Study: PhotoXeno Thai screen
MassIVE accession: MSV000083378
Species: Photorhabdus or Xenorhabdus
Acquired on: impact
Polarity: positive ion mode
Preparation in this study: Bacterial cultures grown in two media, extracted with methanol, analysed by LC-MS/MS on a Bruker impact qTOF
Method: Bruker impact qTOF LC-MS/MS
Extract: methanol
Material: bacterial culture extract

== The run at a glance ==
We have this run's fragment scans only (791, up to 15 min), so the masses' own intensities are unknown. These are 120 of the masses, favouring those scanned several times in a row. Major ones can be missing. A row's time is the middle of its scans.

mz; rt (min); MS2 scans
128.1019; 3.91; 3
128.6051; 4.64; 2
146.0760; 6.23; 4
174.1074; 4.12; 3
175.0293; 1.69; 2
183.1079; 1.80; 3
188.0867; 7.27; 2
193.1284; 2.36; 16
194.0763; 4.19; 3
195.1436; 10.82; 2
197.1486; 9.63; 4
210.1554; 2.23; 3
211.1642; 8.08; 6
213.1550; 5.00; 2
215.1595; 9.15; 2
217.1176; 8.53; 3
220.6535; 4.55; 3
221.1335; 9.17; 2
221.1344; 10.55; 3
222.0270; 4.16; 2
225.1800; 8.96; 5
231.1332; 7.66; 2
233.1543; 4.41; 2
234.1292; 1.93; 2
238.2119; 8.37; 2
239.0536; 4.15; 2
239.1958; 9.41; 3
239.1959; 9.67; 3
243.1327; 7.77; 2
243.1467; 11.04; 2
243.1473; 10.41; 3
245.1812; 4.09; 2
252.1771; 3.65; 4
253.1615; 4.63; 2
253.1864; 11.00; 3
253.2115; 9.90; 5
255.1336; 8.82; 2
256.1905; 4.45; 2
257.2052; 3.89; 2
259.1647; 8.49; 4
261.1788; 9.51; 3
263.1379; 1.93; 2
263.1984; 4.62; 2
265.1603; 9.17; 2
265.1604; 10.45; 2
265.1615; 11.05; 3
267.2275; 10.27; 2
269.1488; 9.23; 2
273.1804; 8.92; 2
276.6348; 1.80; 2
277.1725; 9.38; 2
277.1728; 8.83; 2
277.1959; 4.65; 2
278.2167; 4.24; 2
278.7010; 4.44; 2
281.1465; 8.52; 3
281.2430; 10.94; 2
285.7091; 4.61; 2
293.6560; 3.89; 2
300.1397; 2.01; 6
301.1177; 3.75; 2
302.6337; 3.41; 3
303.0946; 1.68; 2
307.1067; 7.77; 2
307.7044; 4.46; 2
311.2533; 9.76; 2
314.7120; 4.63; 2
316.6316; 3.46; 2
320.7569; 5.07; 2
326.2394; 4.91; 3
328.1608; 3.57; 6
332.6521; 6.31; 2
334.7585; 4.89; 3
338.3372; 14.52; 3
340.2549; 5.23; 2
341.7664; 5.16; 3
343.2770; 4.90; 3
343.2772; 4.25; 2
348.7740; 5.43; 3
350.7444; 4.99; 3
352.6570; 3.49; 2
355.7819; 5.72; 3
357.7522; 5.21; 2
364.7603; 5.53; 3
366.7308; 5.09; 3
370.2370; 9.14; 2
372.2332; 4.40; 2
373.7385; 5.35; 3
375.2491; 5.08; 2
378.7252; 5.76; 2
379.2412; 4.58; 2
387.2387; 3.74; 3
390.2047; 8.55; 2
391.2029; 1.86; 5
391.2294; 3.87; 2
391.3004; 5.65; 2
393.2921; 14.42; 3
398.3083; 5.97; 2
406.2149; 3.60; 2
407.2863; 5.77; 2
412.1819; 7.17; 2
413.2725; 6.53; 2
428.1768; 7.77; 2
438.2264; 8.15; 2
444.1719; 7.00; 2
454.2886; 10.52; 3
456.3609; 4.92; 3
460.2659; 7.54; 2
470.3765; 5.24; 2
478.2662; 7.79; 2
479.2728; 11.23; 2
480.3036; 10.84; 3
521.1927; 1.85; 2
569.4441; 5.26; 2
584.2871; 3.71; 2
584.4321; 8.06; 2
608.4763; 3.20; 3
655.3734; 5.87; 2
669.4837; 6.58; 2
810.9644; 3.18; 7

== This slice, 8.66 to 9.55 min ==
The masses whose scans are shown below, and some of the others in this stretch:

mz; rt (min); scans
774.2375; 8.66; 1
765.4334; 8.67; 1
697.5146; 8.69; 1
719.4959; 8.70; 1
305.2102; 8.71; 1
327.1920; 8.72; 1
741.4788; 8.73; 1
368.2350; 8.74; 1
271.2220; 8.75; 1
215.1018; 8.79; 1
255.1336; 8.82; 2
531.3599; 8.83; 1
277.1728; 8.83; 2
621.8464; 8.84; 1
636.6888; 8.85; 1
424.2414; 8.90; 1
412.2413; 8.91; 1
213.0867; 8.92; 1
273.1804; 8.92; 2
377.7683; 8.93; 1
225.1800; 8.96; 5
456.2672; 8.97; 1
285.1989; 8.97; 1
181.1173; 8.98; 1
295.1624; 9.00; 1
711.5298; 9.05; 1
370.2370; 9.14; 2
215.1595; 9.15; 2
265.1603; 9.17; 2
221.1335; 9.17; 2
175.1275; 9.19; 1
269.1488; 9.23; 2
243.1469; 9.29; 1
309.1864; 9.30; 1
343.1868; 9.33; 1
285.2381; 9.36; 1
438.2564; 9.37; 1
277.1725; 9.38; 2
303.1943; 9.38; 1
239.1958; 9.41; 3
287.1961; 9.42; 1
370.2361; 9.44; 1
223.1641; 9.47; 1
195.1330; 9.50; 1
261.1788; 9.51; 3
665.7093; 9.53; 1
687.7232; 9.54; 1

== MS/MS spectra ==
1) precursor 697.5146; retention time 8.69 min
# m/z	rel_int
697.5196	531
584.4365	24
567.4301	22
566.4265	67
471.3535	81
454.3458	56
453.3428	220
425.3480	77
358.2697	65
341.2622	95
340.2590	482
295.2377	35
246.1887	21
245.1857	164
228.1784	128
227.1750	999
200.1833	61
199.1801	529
Peaks explained: 227.1750 C12H23N2O2+, 199.1801 C11H23N2O+. Ion C36H69N6O7+, likely [M+H]+ of C36H68N6O7; structure open. Likely class: Carboxylic acids and derivatives.
Candidates for C36H68N6O7 [M+H]+, with the chance of each: 0.33 CC(C)CC(N)C(=O)NC(CC(C)C)C(=O)NC(CC(C)C)C(=O)NC(CC(C)C)C(=O)NC(CC(C)C)C(=O)NC(CC(C)C)C(=O)O | 0.67 none of these

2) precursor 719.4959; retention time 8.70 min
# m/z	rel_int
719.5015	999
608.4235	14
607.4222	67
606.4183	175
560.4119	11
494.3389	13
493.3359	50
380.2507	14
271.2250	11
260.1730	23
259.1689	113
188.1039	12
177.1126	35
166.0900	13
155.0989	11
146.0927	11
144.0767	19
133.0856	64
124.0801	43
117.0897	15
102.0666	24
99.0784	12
Appears at about the same time as scan 1, and together they fit one molecule, C36H68N6O7, as [M+H]+ there and [M+Na]+ here. The ion is then C36H68N6NaO7+.

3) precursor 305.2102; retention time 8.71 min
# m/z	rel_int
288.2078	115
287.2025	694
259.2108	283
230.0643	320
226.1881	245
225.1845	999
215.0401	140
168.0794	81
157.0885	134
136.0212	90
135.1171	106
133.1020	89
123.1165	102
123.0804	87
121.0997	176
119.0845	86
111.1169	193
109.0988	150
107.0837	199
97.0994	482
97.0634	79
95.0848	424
Peaks explained: 225.1845 C14H25O2+, 121.0997 C9H13+, 111.1169 C8H15+, 107.0837 C8H11+, 97.0994 C7H13+, 95.0848 C7H11+. Ion formula probably C19H29O3+.

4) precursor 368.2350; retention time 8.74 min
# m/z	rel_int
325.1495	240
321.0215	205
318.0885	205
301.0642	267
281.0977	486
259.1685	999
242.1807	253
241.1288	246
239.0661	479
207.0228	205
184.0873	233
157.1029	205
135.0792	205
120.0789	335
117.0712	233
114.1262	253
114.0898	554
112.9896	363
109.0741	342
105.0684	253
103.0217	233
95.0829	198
By mass alone: 114.1262 C7H16N+.

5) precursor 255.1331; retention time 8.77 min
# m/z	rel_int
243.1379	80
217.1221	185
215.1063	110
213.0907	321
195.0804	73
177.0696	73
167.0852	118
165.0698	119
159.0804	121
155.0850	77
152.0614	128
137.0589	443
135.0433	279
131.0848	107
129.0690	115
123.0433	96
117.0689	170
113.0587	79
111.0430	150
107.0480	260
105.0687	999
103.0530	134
Ion formula probably C17H19O2+. This spectrum alone may not be enough to confirm it.

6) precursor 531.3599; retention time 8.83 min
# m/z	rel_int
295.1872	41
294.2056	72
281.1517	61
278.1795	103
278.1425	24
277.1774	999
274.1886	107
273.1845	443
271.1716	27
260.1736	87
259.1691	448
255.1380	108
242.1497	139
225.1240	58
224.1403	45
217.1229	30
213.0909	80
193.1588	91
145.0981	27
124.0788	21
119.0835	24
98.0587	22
Tentative formulas, best first: C27H51N2O8+ 0.10.

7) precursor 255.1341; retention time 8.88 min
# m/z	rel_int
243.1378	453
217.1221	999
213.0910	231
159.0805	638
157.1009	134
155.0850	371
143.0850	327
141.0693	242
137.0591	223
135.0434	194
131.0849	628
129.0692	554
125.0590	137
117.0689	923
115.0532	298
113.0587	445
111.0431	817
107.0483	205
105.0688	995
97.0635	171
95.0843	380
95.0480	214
Tentative formulas, best first: C17H19O2+ 0.40.

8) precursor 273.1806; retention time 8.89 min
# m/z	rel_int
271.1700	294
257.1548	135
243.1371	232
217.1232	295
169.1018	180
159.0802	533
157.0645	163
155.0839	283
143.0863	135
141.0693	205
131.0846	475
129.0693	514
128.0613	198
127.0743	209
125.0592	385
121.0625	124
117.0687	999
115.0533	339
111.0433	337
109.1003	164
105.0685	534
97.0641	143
Tentative formulas, best first: C18H25O2+ 0.34.

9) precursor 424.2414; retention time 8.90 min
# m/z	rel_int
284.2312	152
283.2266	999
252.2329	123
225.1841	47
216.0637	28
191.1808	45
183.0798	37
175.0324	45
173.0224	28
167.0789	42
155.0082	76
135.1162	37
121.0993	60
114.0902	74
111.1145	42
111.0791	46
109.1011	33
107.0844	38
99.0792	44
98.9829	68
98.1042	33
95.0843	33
Fragments: 283.2266 C17H31O3+, 252.2329 C16H30NO+, 155.0082 C3H8O5P+. Lipid: LPE 14:1 (C19H38NO7P, [M+H]+). Double-bond position and branching are not determined.

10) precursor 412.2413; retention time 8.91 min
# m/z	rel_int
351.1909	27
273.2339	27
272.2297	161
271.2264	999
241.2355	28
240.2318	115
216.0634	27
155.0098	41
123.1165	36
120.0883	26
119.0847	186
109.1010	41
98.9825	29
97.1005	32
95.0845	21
Assigned product ions: 271.2264 C16H31O3+, 240.2318 C15H30NO+, 119.0847 C9H11+, 109.1010 C8H13+. Fragments are those of a lysophosphatidylethanolamine. Mass fits LPE 13:0, C18H38NO7P, as [M+H]+. Branching and the place of the chain on the backbone are not determined.

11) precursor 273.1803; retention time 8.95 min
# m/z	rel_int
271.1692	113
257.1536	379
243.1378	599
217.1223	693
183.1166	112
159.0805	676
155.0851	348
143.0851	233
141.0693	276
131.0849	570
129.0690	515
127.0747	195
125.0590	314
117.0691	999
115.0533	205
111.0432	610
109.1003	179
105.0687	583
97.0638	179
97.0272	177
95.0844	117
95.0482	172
Tentative formulas, best first: C18H25O2+ 0.28.

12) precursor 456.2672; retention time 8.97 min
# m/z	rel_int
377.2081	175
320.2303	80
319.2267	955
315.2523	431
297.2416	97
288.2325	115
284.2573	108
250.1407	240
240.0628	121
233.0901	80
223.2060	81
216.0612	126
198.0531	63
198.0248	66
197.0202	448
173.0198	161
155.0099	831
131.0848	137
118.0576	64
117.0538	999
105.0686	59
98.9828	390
Fragments: 315.2523 C18H35O4+, 117.0538 C5H9O3+. A weak lead: LPE 15:0;O, C20H42NO8P, [M+H]+.

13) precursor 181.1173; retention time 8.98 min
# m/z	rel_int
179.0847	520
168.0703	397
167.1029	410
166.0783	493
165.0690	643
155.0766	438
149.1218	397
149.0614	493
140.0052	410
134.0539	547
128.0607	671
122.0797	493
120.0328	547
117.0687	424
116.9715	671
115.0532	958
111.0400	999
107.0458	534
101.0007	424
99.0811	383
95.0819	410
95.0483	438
By mass alone: 122.0797 C4H12NO3+.

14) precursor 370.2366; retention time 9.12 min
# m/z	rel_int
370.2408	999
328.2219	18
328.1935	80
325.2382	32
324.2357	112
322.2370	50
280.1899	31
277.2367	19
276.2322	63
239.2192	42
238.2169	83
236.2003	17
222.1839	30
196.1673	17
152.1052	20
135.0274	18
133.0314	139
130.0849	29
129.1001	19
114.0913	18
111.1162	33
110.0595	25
Tentative formulas, best first: C20H36NO3S+ 0.33. By mass alone: 111.1162 C8H15+.

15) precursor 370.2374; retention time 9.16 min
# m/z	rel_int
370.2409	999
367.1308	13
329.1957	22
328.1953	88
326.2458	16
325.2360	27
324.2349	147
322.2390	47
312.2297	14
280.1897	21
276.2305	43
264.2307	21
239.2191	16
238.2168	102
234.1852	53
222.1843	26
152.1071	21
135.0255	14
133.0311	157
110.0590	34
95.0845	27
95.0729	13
Tentative formulas, best first: C20H36NO3S+ 0.70. The first would be C20H35NO3S as [M+H]+. Under C20H36NO3S+: assigned ions: 324.2349 C19H34NOS+, 238.2168 C15H28NO+, 133.0311 C5H9O2S+. Losses from the precursor: CH2O2 to 324.2349.

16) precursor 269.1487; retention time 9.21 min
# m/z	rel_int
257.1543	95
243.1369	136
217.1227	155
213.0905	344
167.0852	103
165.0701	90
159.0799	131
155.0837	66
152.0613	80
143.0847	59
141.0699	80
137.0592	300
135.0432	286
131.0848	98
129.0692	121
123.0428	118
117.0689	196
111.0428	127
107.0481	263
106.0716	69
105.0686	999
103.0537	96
Assigned ions: 213.0905 C14H13O2+, 105.0686 C8H9+. Ion formula probably C18H21O2+.

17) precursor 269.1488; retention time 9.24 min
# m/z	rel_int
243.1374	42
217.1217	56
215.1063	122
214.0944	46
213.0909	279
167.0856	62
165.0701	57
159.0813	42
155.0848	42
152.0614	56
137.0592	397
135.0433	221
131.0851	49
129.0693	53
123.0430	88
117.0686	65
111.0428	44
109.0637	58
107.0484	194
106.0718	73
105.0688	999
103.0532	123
Assigned product ions: 213.0909 C14H13O2+, 137.0592 C8H9O2+, 135.0433 C8H7O2+, 105.0688 C8H9+. Ion formula probably C18H21O2+.

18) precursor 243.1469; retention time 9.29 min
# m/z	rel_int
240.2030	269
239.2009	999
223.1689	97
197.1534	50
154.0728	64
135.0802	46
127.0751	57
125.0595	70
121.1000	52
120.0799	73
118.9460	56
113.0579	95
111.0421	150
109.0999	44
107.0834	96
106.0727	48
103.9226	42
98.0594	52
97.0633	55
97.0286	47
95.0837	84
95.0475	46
Composition C15H19N2O+; not identified further. A better scan would help confirm this. Much of the strong signal is not assigned to this ion.

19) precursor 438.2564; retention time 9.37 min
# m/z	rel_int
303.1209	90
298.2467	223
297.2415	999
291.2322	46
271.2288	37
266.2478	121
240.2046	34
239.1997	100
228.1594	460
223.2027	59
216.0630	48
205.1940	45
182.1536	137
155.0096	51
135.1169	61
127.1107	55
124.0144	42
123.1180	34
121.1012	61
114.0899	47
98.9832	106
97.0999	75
Assigned ions: 297.2415 C18H33O3+, 266.2478 C17H32NO+, 239.1997 C15H27O2+, 228.1594 C12H22NO3+, 182.1536 C11H20NO+, 98.9832 H4O4P+. LPE 15:1, C20H40NO7P, [M+H]+; lysophosphatidylethanolamine by its class-specific fragments.

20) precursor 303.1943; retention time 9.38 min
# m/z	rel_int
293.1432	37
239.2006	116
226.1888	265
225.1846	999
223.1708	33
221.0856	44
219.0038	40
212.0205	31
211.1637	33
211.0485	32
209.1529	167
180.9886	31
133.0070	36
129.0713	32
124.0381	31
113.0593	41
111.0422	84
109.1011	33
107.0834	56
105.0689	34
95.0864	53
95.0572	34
Ion formula probably C19H27O3+.

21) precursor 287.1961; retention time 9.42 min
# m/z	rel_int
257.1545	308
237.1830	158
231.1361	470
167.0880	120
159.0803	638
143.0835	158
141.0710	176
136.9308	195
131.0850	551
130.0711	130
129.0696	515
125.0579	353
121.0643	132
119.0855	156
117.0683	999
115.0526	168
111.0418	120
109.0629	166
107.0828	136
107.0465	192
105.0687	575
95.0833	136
Tentative formulas, best first: C19H27O2+ 0.65. Under C19H27O2+: fragments: 231.1361 C15H19O2+, 159.0803 C11H11O+, 131.0850 C10H11+, 129.0696 C10H9+, 117.0683 C9H9+, 105.0687 C8H9+. Losses from the precursor: C4H8 to 231.1361.

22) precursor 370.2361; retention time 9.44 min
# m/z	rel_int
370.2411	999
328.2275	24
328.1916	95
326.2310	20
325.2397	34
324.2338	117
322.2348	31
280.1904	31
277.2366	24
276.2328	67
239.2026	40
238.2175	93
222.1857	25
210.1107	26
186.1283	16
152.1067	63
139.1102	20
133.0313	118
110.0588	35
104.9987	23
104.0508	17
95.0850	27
Tentative formulas, best first: C20H36NO3S+ 0.32. Losses from the precursor: C2H2O to 328.2275, C3H6 to 328.1916, CH2O2 to 324.2338, CH4S to 322.2348.

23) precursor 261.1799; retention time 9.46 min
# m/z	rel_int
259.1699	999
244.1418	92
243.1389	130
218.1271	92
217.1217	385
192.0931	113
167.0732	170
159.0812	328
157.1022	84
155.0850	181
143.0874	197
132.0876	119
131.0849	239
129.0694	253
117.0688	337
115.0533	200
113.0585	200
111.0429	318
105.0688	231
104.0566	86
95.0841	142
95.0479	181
Ion formula probably C15H26NaO2+. This ion alone may not settle the call.

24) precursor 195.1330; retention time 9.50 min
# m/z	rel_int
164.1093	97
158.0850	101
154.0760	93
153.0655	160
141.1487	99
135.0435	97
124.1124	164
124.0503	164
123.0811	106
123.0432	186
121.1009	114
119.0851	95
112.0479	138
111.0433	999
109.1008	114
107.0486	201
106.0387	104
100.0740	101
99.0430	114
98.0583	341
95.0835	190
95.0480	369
No confident match or formula.

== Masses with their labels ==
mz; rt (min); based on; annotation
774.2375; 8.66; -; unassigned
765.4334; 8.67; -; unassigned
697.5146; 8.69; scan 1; probably C36H68N6O7 [M+H]+
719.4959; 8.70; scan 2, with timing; probably [M+Na]+ of the molecule that gives 697.5146 (C36H68N6O7)
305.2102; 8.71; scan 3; tentatively C19H29O3+
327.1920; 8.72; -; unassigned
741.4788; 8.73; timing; probably [M+2Na-H]+ of the molecule that gives 697.5146 (C36H68N6O7)
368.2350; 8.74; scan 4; unassigned
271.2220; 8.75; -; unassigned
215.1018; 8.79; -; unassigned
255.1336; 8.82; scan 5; tentatively C17H19O2+
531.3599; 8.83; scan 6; unassigned
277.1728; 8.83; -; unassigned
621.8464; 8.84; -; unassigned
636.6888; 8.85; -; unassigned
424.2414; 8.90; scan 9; LPE 14:1, C19H38NO7P [M+H]+
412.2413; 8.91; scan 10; LPE 13:0, C18H38NO7P [M+H]+
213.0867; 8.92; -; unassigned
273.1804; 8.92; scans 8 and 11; unassigned
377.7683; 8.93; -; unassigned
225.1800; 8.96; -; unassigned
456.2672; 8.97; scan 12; tentatively LPE 15:0;O, C20H42NO8P [M+H]+
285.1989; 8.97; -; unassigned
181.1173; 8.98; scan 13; unassigned
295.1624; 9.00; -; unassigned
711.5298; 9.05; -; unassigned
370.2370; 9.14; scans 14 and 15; unassigned
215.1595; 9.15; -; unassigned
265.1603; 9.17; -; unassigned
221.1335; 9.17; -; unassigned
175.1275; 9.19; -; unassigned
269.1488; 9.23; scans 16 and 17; tentatively C18H21O2+
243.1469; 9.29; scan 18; probably C15H19N2O+ (the spectrum may be mixed)
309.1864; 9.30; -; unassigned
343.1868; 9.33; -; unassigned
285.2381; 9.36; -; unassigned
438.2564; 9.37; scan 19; LPE 15:1, C20H40NO7P [M+H]+
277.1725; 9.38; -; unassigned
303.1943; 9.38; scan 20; tentatively C19H27O3+
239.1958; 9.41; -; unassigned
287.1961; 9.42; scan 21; unassigned
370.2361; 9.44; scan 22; unassigned
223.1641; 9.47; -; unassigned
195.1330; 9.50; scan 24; unassigned
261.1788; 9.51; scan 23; tentatively C15H26NaO2+
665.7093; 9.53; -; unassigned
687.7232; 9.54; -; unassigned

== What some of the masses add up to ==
- At 8.69 min, 3 masses probably come from one molecule, C36H68N6O7: 697.5146 [M+H]+, 719.4959 [M+Na]+ and 741.4788 [M+2Na-H]+.